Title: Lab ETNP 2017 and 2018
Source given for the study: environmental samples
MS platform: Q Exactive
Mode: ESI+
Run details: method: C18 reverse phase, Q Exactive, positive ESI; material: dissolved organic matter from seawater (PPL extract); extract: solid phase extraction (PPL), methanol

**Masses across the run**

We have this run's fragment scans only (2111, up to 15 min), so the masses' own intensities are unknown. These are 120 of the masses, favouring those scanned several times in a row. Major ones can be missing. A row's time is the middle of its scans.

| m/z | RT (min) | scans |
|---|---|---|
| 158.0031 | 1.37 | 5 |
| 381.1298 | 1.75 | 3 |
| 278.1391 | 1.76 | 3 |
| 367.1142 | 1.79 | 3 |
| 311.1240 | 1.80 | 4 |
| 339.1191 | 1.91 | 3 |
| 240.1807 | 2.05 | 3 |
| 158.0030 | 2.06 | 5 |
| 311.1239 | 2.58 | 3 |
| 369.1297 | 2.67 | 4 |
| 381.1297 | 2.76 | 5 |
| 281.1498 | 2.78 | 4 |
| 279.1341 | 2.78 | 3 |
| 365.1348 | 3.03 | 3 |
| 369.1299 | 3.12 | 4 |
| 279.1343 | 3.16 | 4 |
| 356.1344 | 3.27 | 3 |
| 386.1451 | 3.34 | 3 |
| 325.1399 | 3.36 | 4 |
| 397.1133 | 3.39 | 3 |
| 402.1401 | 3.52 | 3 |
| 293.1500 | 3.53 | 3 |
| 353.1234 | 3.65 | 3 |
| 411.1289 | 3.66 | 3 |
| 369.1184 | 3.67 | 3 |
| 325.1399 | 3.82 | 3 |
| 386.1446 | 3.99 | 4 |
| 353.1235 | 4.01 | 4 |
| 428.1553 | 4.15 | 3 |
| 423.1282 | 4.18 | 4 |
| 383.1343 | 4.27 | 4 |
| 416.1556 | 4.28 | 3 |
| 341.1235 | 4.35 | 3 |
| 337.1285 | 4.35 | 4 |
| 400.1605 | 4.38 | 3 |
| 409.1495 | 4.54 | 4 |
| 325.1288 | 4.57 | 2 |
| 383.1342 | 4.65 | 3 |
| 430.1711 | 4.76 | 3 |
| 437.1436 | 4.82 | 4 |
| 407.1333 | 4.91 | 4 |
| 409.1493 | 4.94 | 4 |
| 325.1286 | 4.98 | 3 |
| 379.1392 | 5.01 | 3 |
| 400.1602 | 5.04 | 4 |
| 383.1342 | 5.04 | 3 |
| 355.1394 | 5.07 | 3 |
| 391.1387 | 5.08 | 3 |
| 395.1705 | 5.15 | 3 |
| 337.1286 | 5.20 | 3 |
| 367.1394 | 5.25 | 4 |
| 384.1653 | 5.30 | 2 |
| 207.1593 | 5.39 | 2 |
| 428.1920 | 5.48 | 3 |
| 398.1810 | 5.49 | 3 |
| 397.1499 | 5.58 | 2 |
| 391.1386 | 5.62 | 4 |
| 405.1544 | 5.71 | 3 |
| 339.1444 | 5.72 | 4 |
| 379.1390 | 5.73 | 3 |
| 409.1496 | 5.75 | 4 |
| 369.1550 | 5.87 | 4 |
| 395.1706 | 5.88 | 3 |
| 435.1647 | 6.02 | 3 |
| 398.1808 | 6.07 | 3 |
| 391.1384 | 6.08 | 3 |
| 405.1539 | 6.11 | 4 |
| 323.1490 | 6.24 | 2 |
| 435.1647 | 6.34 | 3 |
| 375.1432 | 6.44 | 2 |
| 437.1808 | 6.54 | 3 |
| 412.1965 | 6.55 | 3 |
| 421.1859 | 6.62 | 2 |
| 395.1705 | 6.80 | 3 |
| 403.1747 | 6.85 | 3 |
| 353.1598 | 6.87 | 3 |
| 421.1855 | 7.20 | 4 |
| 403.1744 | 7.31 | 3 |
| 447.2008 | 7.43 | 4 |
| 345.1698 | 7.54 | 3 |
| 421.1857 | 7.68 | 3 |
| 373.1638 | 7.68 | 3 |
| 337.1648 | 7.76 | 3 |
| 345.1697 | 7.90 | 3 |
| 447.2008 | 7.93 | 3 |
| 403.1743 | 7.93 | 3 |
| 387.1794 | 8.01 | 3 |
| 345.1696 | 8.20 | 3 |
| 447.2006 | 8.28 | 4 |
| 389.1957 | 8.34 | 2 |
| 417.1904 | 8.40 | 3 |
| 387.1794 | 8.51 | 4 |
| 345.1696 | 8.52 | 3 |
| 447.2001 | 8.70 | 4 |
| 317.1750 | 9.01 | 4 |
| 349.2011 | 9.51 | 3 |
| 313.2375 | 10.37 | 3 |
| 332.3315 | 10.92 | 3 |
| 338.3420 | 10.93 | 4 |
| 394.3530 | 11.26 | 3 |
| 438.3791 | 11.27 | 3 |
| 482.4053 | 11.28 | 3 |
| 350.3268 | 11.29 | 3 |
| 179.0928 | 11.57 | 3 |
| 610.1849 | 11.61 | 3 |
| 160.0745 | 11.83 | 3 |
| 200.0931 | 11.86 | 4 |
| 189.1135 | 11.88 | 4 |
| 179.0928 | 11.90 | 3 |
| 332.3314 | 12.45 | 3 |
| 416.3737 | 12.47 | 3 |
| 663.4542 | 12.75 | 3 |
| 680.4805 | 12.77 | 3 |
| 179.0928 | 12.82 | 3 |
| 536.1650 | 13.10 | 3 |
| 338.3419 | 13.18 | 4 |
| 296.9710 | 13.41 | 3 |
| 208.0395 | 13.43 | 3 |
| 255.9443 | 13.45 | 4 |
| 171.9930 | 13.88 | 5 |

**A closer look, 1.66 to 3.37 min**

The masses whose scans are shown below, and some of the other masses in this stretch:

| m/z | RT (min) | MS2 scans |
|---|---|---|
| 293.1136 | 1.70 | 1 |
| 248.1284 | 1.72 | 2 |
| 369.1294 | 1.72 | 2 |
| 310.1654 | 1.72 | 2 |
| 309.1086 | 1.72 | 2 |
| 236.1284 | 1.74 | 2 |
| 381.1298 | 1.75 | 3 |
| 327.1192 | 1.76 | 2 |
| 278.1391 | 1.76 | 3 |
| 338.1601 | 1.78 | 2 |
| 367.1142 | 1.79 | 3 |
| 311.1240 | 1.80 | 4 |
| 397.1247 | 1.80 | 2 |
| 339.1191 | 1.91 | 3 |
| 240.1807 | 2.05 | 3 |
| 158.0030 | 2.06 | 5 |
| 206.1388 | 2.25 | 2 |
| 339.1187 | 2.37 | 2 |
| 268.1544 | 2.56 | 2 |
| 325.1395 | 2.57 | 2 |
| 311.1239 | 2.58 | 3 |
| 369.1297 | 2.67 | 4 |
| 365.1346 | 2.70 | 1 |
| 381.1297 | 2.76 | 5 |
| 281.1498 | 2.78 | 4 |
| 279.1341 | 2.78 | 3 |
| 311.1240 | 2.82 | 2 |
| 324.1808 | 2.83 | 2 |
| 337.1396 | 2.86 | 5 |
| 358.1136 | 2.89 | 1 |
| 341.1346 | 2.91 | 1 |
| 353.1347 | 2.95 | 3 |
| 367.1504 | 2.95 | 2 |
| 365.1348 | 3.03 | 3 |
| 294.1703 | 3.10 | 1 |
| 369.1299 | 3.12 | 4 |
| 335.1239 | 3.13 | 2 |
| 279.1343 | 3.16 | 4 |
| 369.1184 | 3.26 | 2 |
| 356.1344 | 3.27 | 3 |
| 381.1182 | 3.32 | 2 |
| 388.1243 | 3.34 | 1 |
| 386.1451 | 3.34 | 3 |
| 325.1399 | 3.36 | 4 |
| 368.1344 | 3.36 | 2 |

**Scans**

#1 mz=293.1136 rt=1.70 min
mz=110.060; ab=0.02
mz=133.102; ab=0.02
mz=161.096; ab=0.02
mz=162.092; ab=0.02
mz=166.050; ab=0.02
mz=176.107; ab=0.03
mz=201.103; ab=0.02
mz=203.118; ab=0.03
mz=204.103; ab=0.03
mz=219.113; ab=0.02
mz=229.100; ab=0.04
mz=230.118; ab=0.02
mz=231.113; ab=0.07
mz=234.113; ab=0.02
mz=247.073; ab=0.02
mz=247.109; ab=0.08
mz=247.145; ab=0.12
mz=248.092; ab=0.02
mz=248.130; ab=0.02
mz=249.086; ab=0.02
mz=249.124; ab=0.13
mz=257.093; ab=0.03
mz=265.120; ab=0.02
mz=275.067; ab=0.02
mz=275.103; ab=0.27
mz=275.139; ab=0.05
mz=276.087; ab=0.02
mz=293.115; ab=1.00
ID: Ion formula C14H17N2O5+; adduct and structure open. Estimated probability 0.99.
Fragment ions:
- m/z 293.115 C14H17N2O5+ (precursor)
- m/z 276.087 C14H14NO5+ (loss of NH3)
- m/z 275.103 C14H15N2O4+ (loss of H2O)
- m/z 257.093 C14H13N2O3+ (loss of 2 H2O)
- m/z 249.124 C13H17N2O3+ (loss of CO2)
- m/z 248.092 C13H14NO4+ (loss of CH3NO)
- m/z 247.109 C13H15N2O3+ (loss of CH2O2)
- m/z 234.113 C13H16NO3+ (loss of CHNO2)
- m/z 231.113 C13H15N2O2+ (loss of CH2O3)
- m/z 219.113 C12H15N2O2+ (loss of C2H2O3)
- m/z 204.103 C12H14NO2+ (loss of C2H3NO3)
- m/z 203.118 C12H15N2O+ (loss of C2H2O4)
- m/z 201.103 C12H13N2O+ (loss of C2H4O4)
- m/z 176.107 C11H14NO+ (loss of C3H3NO4)
- m/z 166.050 C8H8NO3+ (loss of C6H9NO2)
- m/z 162.092 C10H12NO+ (loss of C4H5NO4)
- m/z 161.096 C11H13O+ (loss of C3H4N2O4)
- m/z 133.102 C10H13+ (loss of C4H4N2O5)
- m/z 110.060 C6H8NO+ (loss of C8H9NO4)

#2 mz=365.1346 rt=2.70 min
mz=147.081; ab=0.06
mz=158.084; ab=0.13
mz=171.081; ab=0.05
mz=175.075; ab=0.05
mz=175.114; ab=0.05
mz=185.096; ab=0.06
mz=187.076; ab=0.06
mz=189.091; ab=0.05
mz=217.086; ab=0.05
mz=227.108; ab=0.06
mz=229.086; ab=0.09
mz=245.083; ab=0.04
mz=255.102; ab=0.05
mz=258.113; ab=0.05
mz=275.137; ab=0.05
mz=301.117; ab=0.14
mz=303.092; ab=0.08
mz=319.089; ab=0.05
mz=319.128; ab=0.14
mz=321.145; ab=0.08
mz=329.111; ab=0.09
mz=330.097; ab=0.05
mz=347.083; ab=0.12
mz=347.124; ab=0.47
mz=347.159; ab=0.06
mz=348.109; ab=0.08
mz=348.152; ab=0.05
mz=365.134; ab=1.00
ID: Best ion formula, uncertain: C17H21N2O7+. Estimated probability 0.67.
Fragment ions:
- m/z 365.134 C17H21N2O7+ (precursor)
- m/z 348.109 C17H18NO7+ (loss of NH3)
- m/z 347.124 C17H19N2O6+ (loss of H2O)
- m/z 330.097 C17H16NO6+ (loss of H2O + NH3)
- m/z 321.145 C16H21N2O5+ (loss of CO2)
- m/z 301.117 C13H19NO7+•
- m/z 258.113 C15H16NO3+ (loss of C2H5NO4)
- m/z 255.102 C16H15O3+ (loss of CH6N2O4)
- m/z 229.086 C14H13O3+ (loss of C3H8N2O4)
- m/z 227.108 C15H15O2+ (loss of C2H6N2O5)
- m/z 217.086 C13H13O3+ (loss of C4H8N2O4)
- m/z 189.091 C12H13O2+ (loss of C5H8N2O5)
- m/z 187.076 C12H11O2+ (loss of C5H10N2O5)
- m/z 185.096 C13H13O+ (loss of C4H8N2O6)
- m/z 175.075 C11H11O2+ (loss of C6H10N2O5)
- m/z 171.081 C12H11O+ (loss of C5H10N2O6)
- m/z 158.084 C10H10N2+•
- m/z 147.081 C10H11O+

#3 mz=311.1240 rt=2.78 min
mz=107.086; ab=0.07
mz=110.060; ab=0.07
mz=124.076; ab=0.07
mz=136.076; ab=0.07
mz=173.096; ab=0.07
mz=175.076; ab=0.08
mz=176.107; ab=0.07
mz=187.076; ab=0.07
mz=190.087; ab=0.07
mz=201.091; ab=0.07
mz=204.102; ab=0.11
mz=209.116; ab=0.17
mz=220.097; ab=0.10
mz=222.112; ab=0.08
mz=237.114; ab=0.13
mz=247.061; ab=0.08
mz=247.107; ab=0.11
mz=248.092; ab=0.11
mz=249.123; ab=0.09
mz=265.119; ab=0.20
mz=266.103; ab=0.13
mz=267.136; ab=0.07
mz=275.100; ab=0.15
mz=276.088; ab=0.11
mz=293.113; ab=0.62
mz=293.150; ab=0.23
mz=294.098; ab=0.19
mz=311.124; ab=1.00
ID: Ion C14H19N2O6+, likely [M+H]+ of C14H18N2O6; structure open. Estimated probability 0.84.
Chance of each structure for C14H18N2O6 [M+H]+:
- 0.15 O=C(O)CCCCN=CC=C1C=C(C(=O)O)NC(C(=O)O)C1
- 0.08 Valine-betaxanthin, CC(C)C(N=CC=C1C=C(C(=O)O)NC(C(=O)O)C1)C(=O)O
- 0.04 NC(Cc1ccc(O)cc1C(=O)C(N)CCC(=O)O)C(=O)O
- 0.73 not listed
Fragment ions:
- m/z 311.124 C14H19N2O6+ (precursor)
- m/z 294.098 C14H16NO6+ (loss of NH3)
- m/z 293.113 C14H17N2O5+ (loss of H2O)
- m/z 276.088 C14H14NO5+ (loss of H2O + NH3)
- m/z 266.103 C13H16NO5+ (loss of CH3NO)
- m/z 265.119 C13H17N2O4+ (loss of CH2O2)
- m/z 249.123 C13H17N2O3+ (loss of CH2O3)
- m/z 248.092 C13H14NO4+ (loss of CH5NO2)
- m/z 247.107 C13H15N2O3+ (loss of CH2O2 + H2O)
- m/z 247.061 C13H11O5+
- m/z 222.112 C12H16NO3+ (loss of C2H3NO3)
- m/z 220.097 C12H14NO3+ (loss of C2H5NO3)
- m/z 204.102 C12H14NO2+ (loss of C2H5NO4)
- m/z 201.091 C13H13O2+ (loss of CH6N2O4)
- m/z 190.087 C11H12NO2+ (loss of C3H7NO4)
- m/z 187.076 C12H11O2+ (loss of C2H8N2O4)
- m/z 176.107 C11H14NO+ (loss of C3H5NO5)
- m/z 175.076 C11H11O2+ (loss of C3H8N2O4)
- m/z 173.096 C12H13O+ (loss of C2H6N2O5)
- m/z 136.076 C8H10NO+ (loss of C6H9NO5)
- m/z 124.076 C7H10NO+ (loss of C7H9NO5)
- m/z 110.060 C6H8NO+
- m/z 107.086 C8H11+

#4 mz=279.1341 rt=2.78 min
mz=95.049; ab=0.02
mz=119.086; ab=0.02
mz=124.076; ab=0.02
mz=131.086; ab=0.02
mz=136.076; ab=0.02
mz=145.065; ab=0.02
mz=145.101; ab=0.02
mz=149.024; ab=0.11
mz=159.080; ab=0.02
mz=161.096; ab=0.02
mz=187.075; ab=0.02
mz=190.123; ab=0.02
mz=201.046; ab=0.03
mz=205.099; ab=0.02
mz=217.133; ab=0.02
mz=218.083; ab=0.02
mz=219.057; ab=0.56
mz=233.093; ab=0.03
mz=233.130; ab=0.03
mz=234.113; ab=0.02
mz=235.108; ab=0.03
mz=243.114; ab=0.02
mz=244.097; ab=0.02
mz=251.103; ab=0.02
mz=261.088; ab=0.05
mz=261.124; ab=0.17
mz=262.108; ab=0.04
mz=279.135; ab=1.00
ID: Best ion formula, uncertain: C14H19N2O4+. A better scan would help confirm this.

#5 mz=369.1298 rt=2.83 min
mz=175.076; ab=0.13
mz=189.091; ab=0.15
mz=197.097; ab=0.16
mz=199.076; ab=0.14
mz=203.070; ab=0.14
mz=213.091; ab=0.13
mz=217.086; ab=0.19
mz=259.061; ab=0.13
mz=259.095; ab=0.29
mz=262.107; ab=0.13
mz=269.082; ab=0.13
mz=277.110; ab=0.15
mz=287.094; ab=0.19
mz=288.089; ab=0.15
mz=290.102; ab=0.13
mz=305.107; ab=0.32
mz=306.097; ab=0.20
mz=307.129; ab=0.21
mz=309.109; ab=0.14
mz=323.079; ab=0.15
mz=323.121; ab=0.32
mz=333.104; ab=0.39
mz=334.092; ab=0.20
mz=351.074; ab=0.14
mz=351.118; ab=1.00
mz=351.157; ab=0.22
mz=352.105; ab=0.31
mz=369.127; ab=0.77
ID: Mass differences fit NH3 to 352.105, H2O + NH3 to 334.092, C2H4O2 to 309.109.

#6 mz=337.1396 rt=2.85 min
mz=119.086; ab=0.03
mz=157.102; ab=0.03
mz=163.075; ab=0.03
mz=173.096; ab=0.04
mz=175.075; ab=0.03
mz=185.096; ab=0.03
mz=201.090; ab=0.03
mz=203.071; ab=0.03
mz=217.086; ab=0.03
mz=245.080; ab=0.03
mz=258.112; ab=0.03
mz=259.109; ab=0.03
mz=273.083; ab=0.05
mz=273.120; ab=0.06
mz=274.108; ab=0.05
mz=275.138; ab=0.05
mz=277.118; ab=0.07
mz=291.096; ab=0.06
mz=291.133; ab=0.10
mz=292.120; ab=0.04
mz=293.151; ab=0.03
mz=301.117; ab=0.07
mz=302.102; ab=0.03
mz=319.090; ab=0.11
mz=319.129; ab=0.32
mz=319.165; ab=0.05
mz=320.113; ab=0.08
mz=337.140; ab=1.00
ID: Best ion formula, uncertain: C16H21N2O6+. Estimated probability 0.85.
Fragment ions:
- m/z 337.140 C16H21N2O6+ (precursor)
- m/z 320.113 C16H18NO6+ (loss of NH3)
- m/z 319.129 C16H19N2O5+ (loss of H2O)
- m/z 302.102 C16H16NO5+ (loss of H2O + NH3)
- m/z 277.118 C14H17N2O4+ (loss of C2H4O2)
- m/z 274.108 C15H16NO4+ (loss of CH5NO2)
- m/z 259.109 C14H15N2O3+ (loss of C2H6O3)
- m/z 258.112 C15H16NO3+ (loss of CH5NO3)
- m/z 217.086 C13H13O3+ (loss of C3H8N2O3)
- m/z 203.071 C12H11O3+ (loss of C4H10N2O3)
- m/z 201.090 C13H13O2+ (loss of C3H8N2O4)
- m/z 185.096 C13H13O+ (loss of C3H8N2O5)
- m/z 175.075 C11H11O2+ (loss of C5H10N2O4)
- m/z 173.096 C12H13O+ (loss of C4H8N2O5)
- m/z 163.075 C10H11O2+ (loss of C6H10N2O4)
- m/z 157.102 C12H13+ (loss of C4H8N2O6)
- m/z 119.086 C9H11+

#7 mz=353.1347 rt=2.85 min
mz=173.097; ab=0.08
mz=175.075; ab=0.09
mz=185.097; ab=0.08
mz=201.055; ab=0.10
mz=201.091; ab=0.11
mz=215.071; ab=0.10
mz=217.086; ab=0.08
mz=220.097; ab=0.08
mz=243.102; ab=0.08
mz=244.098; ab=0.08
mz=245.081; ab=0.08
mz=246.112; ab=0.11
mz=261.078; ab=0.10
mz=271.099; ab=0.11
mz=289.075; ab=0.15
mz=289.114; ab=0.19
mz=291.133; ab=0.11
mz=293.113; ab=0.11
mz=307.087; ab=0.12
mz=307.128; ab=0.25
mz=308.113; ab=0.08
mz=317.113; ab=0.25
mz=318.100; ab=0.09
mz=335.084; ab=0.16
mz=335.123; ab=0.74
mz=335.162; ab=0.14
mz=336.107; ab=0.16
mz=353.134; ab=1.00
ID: Best ion formula, uncertain: C16H21N2O7+. Estimated probability 0.75.
Fragment ions:
- m/z 353.134 C16H21N2O7+ (precursor)
- m/z 336.107 C16H18NO7+ (loss of NH3)
- m/z 335.123 C16H19N2O6+ (loss of H2O)
- m/z 317.113 C16H17N2O5+ (loss of 2 H2O)
- m/z 308.113 C15H18NO6+ (loss of CH3NO)
- m/z 293.113 C14H17N2O5+ (loss of C2H4O2)
- m/z 246.112 C14H16NO3+ (loss of C2H5NO4)
- m/z 245.081 C14H13O4+ (loss of C2H8N2O3)
- m/z 244.098 C14H14NO3+ (loss of C2H7NO4)
- m/z 243.102 C15H15O3+ (loss of CH6N2O4)
- m/z 220.097 C12H14NO3+ (loss of C4H7NO4)
- m/z 217.086 C13H13O3+ (loss of C3H8N2O4)
- m/z 215.071 C13H11O3+ (loss of C3H10N2O4)
- m/z 201.091 C13H13O2+ (loss of C3H8N2O5)
- m/z 201.055 C12H9O3+ (loss of C4H12N2O4)
- m/z 185.097 C13H13O+ (loss of C3H8N2O6)
- m/z 175.075 C11H11O2+ (loss of C5H10N2O5)
- m/z 173.097 C12H13O+ (loss of C4H8N2O6)

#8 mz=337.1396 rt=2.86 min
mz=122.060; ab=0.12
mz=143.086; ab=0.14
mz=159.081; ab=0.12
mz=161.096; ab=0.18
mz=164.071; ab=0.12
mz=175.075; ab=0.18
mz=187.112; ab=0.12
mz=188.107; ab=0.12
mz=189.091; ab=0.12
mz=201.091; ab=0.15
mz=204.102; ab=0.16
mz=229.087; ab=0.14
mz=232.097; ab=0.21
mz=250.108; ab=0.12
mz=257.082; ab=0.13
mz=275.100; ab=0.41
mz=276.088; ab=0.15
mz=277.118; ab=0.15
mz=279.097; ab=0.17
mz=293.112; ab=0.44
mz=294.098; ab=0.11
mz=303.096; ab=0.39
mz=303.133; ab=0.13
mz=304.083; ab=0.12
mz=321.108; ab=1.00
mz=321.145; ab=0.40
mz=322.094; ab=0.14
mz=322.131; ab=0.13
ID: Best ion formula, uncertain: C16H21N2O6+. A better scan would help confirm this. Estimated probability 0.83.
Fragment ions:
- m/z 321.108 C15H17N2O6+ (loss of CH4)
- m/z 294.098 C14H16NO6+ (loss of C2H5N)
- m/z 279.097 C13H15N2O5+ (loss of C3H6O)
- m/z 276.088 C14H14NO5+ (loss of C2H7NO)
- m/z 250.108 C13H16NO4+ (loss of C3H5NO2)
- m/z 232.097 C13H14NO3+ (loss of C3H7NO3)
- m/z 229.087 C14H13O3+ (loss of C2H8N2O3)
- m/z 204.102 C12H14NO2+ (loss of C4H7NO4)
- m/z 201.091 C13H13O2+ (loss of C3H8N2O4)
- m/z 189.091 C12H13O2+ (loss of C4H8N2O4)
- m/z 188.107 C12H14NO+ (loss of C4H7NO5)
- m/z 187.112 C13H15O+ (loss of C3H6N2O5)
- m/z 175.075 C11H11O2+ (loss of C5H10N2O4)
- m/z 164.071 C9H10NO2+ (loss of C7H11NO4)
- m/z 161.096 C11H13O+ (loss of C5H8N2O5)
- m/z 159.081 C11H11O+ (loss of C5H10N2O5)
- m/z 143.086 C11H11+ (loss of C5H10N2O6)
- m/z 122.060 C7H8NO+

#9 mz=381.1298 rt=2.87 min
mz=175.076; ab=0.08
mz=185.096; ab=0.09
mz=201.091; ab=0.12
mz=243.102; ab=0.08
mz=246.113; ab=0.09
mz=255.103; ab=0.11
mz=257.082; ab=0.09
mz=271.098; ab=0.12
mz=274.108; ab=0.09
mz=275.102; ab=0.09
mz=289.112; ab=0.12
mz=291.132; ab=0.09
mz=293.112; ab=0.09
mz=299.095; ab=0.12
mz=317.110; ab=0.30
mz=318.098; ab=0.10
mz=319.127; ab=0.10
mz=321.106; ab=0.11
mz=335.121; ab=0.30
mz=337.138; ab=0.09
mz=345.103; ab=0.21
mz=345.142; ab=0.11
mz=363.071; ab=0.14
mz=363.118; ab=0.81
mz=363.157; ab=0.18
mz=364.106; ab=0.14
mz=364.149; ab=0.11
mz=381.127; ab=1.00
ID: No confident match or formula.

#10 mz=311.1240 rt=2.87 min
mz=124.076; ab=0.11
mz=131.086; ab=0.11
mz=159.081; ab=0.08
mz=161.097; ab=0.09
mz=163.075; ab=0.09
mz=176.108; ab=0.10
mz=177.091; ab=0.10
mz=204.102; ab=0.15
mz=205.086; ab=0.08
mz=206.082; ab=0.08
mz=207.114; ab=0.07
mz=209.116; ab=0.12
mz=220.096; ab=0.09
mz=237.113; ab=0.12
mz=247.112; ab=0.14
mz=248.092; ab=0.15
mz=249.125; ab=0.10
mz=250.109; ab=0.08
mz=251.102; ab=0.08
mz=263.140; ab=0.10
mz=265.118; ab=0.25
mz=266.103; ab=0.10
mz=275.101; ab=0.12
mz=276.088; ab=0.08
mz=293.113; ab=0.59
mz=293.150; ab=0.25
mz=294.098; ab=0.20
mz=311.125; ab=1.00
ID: Ion C14H19N2O6+, likely [M+H]+ of C14H18N2O6; structure open. Estimated probability 0.84.
Chance of each structure for C14H18N2O6 [M+H]+:
- 0.04 NC(CC(=O)O)C(=O)C1(CC(NC=O)C(=O)O)C=CC=CC1
- 0.04 O=C(O)CC12OC3C=CCCCNC3C1C(=O)NC2C(=O)O
- 0.04 O=C(O)CCCCN=CC=C1C=C(C(=O)O)NC(C(=O)O)C1
- 0.03 Valine-betaxanthin, CC(C)C(N=CC=C1C=C(C(=O)O)NC(C(=O)O)C1)C(=O)O
- 0.03 1,2-bis(2-isocyanatoethyl)cyclohexane-1,4-dicarboxylic acid, O=C=NCCC1CC(C(=O)O)CCC1(CCN=C=O)C(=O)O
- 0.82 not listed
Fragment ions:
- m/z 311.125 C14H19N2O6+ (precursor)
- m/z 294.098 C14H16NO6+ (loss of NH3)
- m/z 293.113 C14H17N2O5+ (loss of H2O)
- m/z 276.088 C14H14NO5+ (loss of H2O + NH3)
- m/z 266.103 C13H16NO5+ (loss of CH3NO)
- m/z 265.118 C13H17N2O4+ (loss of CH2O2)
- m/z 250.109 C13H16NO4+ (loss of CH3NO2)
- m/z 248.092 C13H14NO4+ (loss of CH5NO2)
- m/z 237.113 C13H17O4+ (loss of CH2N2O2)
- m/z 220.096 C12H14NO3+ (loss of C2H5NO3)
- m/z 207.114 C11H15N2O2+ (loss of C3H4O4)
- m/z 206.082 C11H12NO3+ (loss of C3H7NO3)
- m/z 205.086 C12H13O3+ (loss of C2H6N2O3)
- m/z 204.102 C12H14NO2+ (loss of C2H5NO4)
- m/z 177.091 C11H13O2+ (loss of C3H6N2O4)
- m/z 176.108 C11H14NO+ (loss of C3H5NO5)
- m/z 163.075 C10H11O2+ (loss of C4H8N2O4)
- m/z 161.097 C11H13O+ (loss of C3H6N2O5)
- m/z 159.081 C11H11O+ (loss of C3H8N2O5)
- m/z 131.086 C10H11+ (loss of C4H8N2O6)
- m/z 124.076 C7H10NO+ (loss of C7H9NO5)

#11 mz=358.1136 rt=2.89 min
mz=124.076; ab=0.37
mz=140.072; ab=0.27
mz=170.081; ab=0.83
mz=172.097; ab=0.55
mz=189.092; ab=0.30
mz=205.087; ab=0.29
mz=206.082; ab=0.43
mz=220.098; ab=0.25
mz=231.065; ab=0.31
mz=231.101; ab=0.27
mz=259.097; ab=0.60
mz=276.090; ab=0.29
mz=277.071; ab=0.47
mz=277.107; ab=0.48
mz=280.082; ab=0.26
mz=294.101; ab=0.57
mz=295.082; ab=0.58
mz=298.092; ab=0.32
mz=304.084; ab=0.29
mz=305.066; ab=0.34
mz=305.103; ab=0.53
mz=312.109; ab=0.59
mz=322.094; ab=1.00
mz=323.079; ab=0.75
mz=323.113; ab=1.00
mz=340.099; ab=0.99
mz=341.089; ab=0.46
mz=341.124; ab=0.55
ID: Ion formula C15H20NO9+; adduct and structure open. Estimated probability 0.94.
Fragment ions:
- m/z 322.094 C15H16NO7+ (loss of 2 H2O)
- m/z 312.109 C14H18NO7+ (loss of CH2O2)
- m/z 305.066 C15H13O7+ (loss of 2 H2O + NH3)
- m/z 298.092 C13H16NO7+ (loss of C2H4O2)
- m/z 295.082 C14H15O7+ (loss of CH5NO2)
- m/z 280.082 C13H14NO6+ (loss of C2H6O3)
- m/z 277.071 C14H13O6+
- m/z 231.065 C13H11O4+
- m/z 220.098 C12H14NO3+ (loss of C3H6O6)
- m/z 205.087 C12H13O3+ (loss of C3H7NO6)
- m/z 189.092 C12H13O2+ (loss of C3H7NO7)
- m/z 172.097 C8H14NO3+ (loss of C7H6O6)
- m/z 170.081 C8H12NO3+ (loss of C7H8O6)

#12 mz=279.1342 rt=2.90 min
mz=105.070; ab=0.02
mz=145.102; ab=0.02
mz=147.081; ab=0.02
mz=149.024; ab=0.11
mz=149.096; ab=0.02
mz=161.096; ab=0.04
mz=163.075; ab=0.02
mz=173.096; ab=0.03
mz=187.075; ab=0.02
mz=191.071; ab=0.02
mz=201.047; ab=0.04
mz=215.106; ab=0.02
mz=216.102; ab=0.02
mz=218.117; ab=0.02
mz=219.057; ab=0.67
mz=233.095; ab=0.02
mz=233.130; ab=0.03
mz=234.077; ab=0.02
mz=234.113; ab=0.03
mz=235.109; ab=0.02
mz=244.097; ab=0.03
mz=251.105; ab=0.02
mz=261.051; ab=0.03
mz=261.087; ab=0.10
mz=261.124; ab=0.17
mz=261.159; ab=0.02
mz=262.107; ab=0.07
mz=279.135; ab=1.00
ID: Best ion formula, uncertain: C14H19N2O4+. A better scan would help confirm this.

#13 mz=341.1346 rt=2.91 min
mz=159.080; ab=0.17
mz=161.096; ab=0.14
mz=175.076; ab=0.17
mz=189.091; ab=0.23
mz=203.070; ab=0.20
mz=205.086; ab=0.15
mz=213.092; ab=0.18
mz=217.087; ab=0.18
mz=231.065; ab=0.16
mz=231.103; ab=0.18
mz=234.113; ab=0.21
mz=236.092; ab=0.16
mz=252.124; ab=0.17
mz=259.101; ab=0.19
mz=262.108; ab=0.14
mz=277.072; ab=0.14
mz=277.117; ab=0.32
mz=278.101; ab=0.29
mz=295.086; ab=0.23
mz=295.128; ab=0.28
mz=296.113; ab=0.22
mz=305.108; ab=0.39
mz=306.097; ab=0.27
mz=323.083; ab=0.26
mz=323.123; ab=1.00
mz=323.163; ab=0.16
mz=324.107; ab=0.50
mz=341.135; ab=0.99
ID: Best ion formula, uncertain: C15H21N2O7+. A better scan would help confirm this. Estimated probability 0.81.
Fragment ions:
- m/z 341.135 C15H21N2O7+ (precursor)
- m/z 324.107 C15H18NO7+ (loss of NH3)
- m/z 323.123 C15H19N2O6+ (loss of H2O)
- m/z 306.097 C15H16NO6+ (loss of H2O + NH3)
- m/z 296.113 C14H18NO6+ (loss of CH3NO)
- m/z 277.072 C14H13O6+
- m/z 262.108 C14H16NO4+ (loss of CH5NO3)
- m/z 252.124 C13H18NO4+ (loss of C2H3NO3)
- m/z 236.092 C12H14NO4+ (loss of C3H7NO3)
- m/z 234.113 C13H16NO3+ (loss of C2H5NO4)
- m/z 231.103 C14H15O3+ (loss of CH6N2O4)
- m/z 231.065 C13H11O4+
- m/z 217.087 C13H13O3+ (loss of C2H8N2O4)
- m/z 213.092 C14H13O2+
- m/z 205.086 C12H13O3+ (loss of C3H8N2O4)
- m/z 203.070 C12H11O3+ (loss of C3H10N2O4)
- m/z 189.091 C12H13O2+ (loss of C3H8N2O5)
- m/z 175.076 C11H11O2+ (loss of C4H10N2O5)
- m/z 161.096 C11H13O+ (loss of C4H8N2O6)
- m/z 159.080 C11H11O+ (loss of C4H10N2O6)

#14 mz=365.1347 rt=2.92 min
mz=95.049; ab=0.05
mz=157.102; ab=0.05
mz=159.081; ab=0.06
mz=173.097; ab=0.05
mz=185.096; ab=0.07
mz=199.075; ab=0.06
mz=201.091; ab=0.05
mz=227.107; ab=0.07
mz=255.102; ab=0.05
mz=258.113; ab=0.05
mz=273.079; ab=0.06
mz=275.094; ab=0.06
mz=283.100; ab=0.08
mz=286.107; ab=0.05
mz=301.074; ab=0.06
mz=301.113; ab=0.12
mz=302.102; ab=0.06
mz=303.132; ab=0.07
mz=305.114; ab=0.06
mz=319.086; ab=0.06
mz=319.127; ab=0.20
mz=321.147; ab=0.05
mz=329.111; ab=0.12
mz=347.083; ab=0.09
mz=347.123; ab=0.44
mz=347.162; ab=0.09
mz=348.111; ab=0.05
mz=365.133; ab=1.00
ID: Ion C17H21N2O7+, likely [M+H]+ of C17H20N2O7; structure open. A better scan would help confirm this. Estimated probability 0.71.
Fragment ions:
- m/z 365.133 C17H21N2O7+ (precursor)
- m/z 347.123 C17H19N2O6+ (loss of H2O)
- m/z 305.114 C15H17N2O5+ (loss of C2H4O2)
- m/z 302.102 C16H16NO5+ (loss of CH5NO2)
- m/z 286.107 C16H16NO4+ (loss of CH5NO3)
- m/z 258.113 C15H16NO3+ (loss of C2H5NO4)
- m/z 255.102 C16H15O3+ (loss of CH6N2O4)
- m/z 227.107 C15H15O2+ (loss of C2H6N2O5)
- m/z 201.091 C13H13O2+ (loss of C4H8N2O5)
- m/z 199.075 C13H11O2+ (loss of C4H10N2O5)
- m/z 185.096 C13H13O+ (loss of C4H8N2O6)
- m/z 173.097 C12H13O+ (loss of C5H8N2O6)
- m/z 159.081 C11H11O+
- m/z 157.102 C12H13+
- m/z 95.049 C6H7O+

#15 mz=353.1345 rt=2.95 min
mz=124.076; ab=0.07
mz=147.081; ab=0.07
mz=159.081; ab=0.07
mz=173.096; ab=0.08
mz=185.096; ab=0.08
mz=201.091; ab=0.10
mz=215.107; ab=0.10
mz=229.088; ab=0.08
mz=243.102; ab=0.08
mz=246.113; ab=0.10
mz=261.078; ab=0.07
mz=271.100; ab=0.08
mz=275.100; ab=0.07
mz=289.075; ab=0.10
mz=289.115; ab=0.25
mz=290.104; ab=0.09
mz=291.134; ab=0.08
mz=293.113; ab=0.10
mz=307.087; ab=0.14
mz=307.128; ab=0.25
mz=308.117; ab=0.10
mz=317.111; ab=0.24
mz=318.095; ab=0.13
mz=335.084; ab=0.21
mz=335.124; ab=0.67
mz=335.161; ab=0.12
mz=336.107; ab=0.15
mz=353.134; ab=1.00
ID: Best ion formula, uncertain: C16H21N2O7+. Estimated probability 0.60.
Fragment ions:
- m/z 353.134 C16H21N2O7+ (precursor)
- m/z 336.107 C16H18NO7+ (loss of NH3)
- m/z 335.124 C16H19N2O6+ (loss of H2O)
- m/z 293.113 C14H17N2O5+ (loss of C2H4O2)
- m/z 291.134 C15H19N2O4+ (loss of CH2O3)
- m/z 290.104 C15H16NO5+ (loss of CH5NO2)
- m/z 275.100 C11H17NO7+•
- m/z 246.113 C14H16NO3+ (loss of C2H5NO4)
- m/z 243.102 C15H15O3+ (loss of CH6N2O4)
- m/z 215.107 C14H15O2+ (loss of C2H6N2O5)
- m/z 201.091 C13H13O2+ (loss of C3H8N2O5)
- m/z 185.096 C13H13O+ (loss of C3H8N2O6)
- m/z 173.096 C12H13O+ (loss of C4H8N2O6)
- m/z 159.081 C11H11O+ (loss of C5H10N2O6)
- m/z 147.081 C10H11O+
- m/z 124.076 C7H10NO+

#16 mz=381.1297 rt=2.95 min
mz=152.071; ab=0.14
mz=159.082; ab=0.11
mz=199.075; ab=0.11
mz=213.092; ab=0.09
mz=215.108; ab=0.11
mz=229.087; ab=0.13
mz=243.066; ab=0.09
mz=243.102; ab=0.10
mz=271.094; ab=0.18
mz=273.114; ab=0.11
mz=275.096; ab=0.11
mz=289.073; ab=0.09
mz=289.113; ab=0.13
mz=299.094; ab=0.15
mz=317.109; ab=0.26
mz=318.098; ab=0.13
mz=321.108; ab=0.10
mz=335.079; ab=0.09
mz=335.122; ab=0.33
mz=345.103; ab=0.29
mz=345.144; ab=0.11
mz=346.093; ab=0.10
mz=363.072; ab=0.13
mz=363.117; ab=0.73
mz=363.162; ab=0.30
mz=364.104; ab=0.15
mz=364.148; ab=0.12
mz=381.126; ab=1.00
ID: Mass differences fit NH3 to 364.104, H2O + NH3 to 346.093, C2H4O2 to 321.108. Low-mass fragments fit 152.071 C8H10NO2+.

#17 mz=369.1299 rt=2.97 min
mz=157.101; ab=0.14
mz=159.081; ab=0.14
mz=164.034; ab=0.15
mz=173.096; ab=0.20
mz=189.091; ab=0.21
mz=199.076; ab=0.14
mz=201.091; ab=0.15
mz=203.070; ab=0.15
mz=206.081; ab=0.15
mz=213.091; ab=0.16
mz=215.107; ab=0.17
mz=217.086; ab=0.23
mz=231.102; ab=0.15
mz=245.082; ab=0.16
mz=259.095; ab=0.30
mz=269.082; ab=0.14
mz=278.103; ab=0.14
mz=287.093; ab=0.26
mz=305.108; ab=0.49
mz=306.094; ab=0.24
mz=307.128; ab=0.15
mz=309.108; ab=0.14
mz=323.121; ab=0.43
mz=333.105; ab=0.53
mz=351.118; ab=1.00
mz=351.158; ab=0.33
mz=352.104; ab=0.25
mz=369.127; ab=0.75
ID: Mass differences fit NH3 to 352.104. Low-mass fragments fit 157.101 C12H13+.

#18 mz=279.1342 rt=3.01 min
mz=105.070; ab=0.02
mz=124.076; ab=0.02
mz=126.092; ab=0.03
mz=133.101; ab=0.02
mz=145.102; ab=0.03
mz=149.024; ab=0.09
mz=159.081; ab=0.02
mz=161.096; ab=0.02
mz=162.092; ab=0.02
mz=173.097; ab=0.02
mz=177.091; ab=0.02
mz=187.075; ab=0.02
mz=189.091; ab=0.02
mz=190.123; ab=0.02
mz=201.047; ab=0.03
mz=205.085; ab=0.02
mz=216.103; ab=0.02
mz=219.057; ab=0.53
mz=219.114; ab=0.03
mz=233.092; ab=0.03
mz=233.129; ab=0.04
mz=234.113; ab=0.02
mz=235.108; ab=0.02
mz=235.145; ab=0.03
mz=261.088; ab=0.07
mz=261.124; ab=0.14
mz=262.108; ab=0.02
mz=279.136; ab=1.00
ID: Best ion formula, uncertain: C14H19N2O4+. A better scan would help confirm this.

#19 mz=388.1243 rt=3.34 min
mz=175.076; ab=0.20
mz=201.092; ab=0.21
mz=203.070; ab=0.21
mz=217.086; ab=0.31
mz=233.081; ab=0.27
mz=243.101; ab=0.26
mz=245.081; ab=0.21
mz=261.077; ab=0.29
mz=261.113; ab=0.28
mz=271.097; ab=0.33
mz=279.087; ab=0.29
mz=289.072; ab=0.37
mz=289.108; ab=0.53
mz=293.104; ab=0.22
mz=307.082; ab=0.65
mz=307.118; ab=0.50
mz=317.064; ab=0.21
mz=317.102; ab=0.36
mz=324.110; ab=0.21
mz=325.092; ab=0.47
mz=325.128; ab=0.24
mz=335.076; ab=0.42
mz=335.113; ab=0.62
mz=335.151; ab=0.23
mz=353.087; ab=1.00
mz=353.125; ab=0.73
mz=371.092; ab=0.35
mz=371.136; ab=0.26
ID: Ion C16H22NO10+, likely [M+NH4]+ of C16H18O10; structure open. Estimated probability 0.93.
Fragment ions:
- m/z 353.087 C16H17O9+ (loss of H2O + NH3)
- m/z 335.076 C16H15O8+ (loss of 2 H2O + NH3)
- m/z 325.092 C15H17O8+ (loss of CH5NO2)
- m/z 307.082 C15H15O7+
- m/z 289.072 C15H13O6+
- m/z 279.087 C14H15O6+ (loss of C2H7NO4)
- m/z 261.113 C15H17O4+ (loss of CH5NO6)
- m/z 245.081 C14H13O4+
- m/z 243.101 C15H15O3+
- m/z 233.081 C13H13O4+ (loss of C3H9NO6)
- m/z 217.086 C13H13O3+ (loss of C3H9NO7)
- m/z 203.070 C12H11O3+ (loss of C4H11NO7)
- m/z 201.092 C13H13O2+ (loss of C3H9NO8)
- m/z 175.076 C11H11O2+

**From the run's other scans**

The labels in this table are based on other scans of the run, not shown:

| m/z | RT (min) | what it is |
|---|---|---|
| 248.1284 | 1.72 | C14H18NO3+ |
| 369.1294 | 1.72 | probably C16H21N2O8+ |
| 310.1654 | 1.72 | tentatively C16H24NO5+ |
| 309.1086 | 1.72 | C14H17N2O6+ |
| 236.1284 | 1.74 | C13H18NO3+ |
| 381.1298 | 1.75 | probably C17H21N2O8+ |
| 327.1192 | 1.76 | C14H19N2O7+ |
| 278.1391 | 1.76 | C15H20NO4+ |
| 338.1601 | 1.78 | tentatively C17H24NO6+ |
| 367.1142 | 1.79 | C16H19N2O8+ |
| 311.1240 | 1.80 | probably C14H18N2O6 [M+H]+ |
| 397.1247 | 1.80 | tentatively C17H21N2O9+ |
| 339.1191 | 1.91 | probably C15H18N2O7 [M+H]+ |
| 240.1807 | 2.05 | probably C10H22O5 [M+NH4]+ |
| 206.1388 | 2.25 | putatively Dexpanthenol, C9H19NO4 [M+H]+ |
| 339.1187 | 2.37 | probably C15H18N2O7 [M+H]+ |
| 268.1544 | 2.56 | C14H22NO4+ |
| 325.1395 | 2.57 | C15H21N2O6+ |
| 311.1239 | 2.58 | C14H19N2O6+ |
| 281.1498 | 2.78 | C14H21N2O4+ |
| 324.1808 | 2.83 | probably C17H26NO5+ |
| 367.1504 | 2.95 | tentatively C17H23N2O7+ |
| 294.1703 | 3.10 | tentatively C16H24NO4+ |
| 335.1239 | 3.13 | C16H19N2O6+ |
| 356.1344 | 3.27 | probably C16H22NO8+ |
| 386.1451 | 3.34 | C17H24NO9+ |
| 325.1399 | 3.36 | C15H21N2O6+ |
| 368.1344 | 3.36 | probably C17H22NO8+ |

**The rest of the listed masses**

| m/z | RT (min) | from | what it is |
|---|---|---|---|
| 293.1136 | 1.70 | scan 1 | C14H17N2O5+ |
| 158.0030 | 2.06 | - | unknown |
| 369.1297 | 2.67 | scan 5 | unknown |
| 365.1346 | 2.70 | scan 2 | tentatively C17H21N2O7+ |
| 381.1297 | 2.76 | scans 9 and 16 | unknown |
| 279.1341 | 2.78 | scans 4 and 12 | tentatively C14H19N2O4+ |
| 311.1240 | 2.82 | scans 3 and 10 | probably C14H18N2O6 [M+H]+ |
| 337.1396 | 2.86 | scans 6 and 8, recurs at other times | tentatively C16H21N2O6+ (perhaps background, or a peak's tail) |
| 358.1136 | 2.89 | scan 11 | C15H20NO9+ |
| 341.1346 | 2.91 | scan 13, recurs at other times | tentatively C15H21N2O7+ (perhaps background, or a peak's tail) |
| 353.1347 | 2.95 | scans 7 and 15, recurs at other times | tentatively C16H21N2O7+ (perhaps background, or a peak's tail) |
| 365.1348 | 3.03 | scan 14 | probably C17H20N2O7 [M+H]+ |
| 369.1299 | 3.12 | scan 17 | unknown |
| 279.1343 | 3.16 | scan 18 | tentatively C14H19N2O4+ |
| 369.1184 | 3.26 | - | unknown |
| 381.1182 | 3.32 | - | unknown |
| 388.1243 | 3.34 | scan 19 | probably C16H18O10 [M+NH4]+ |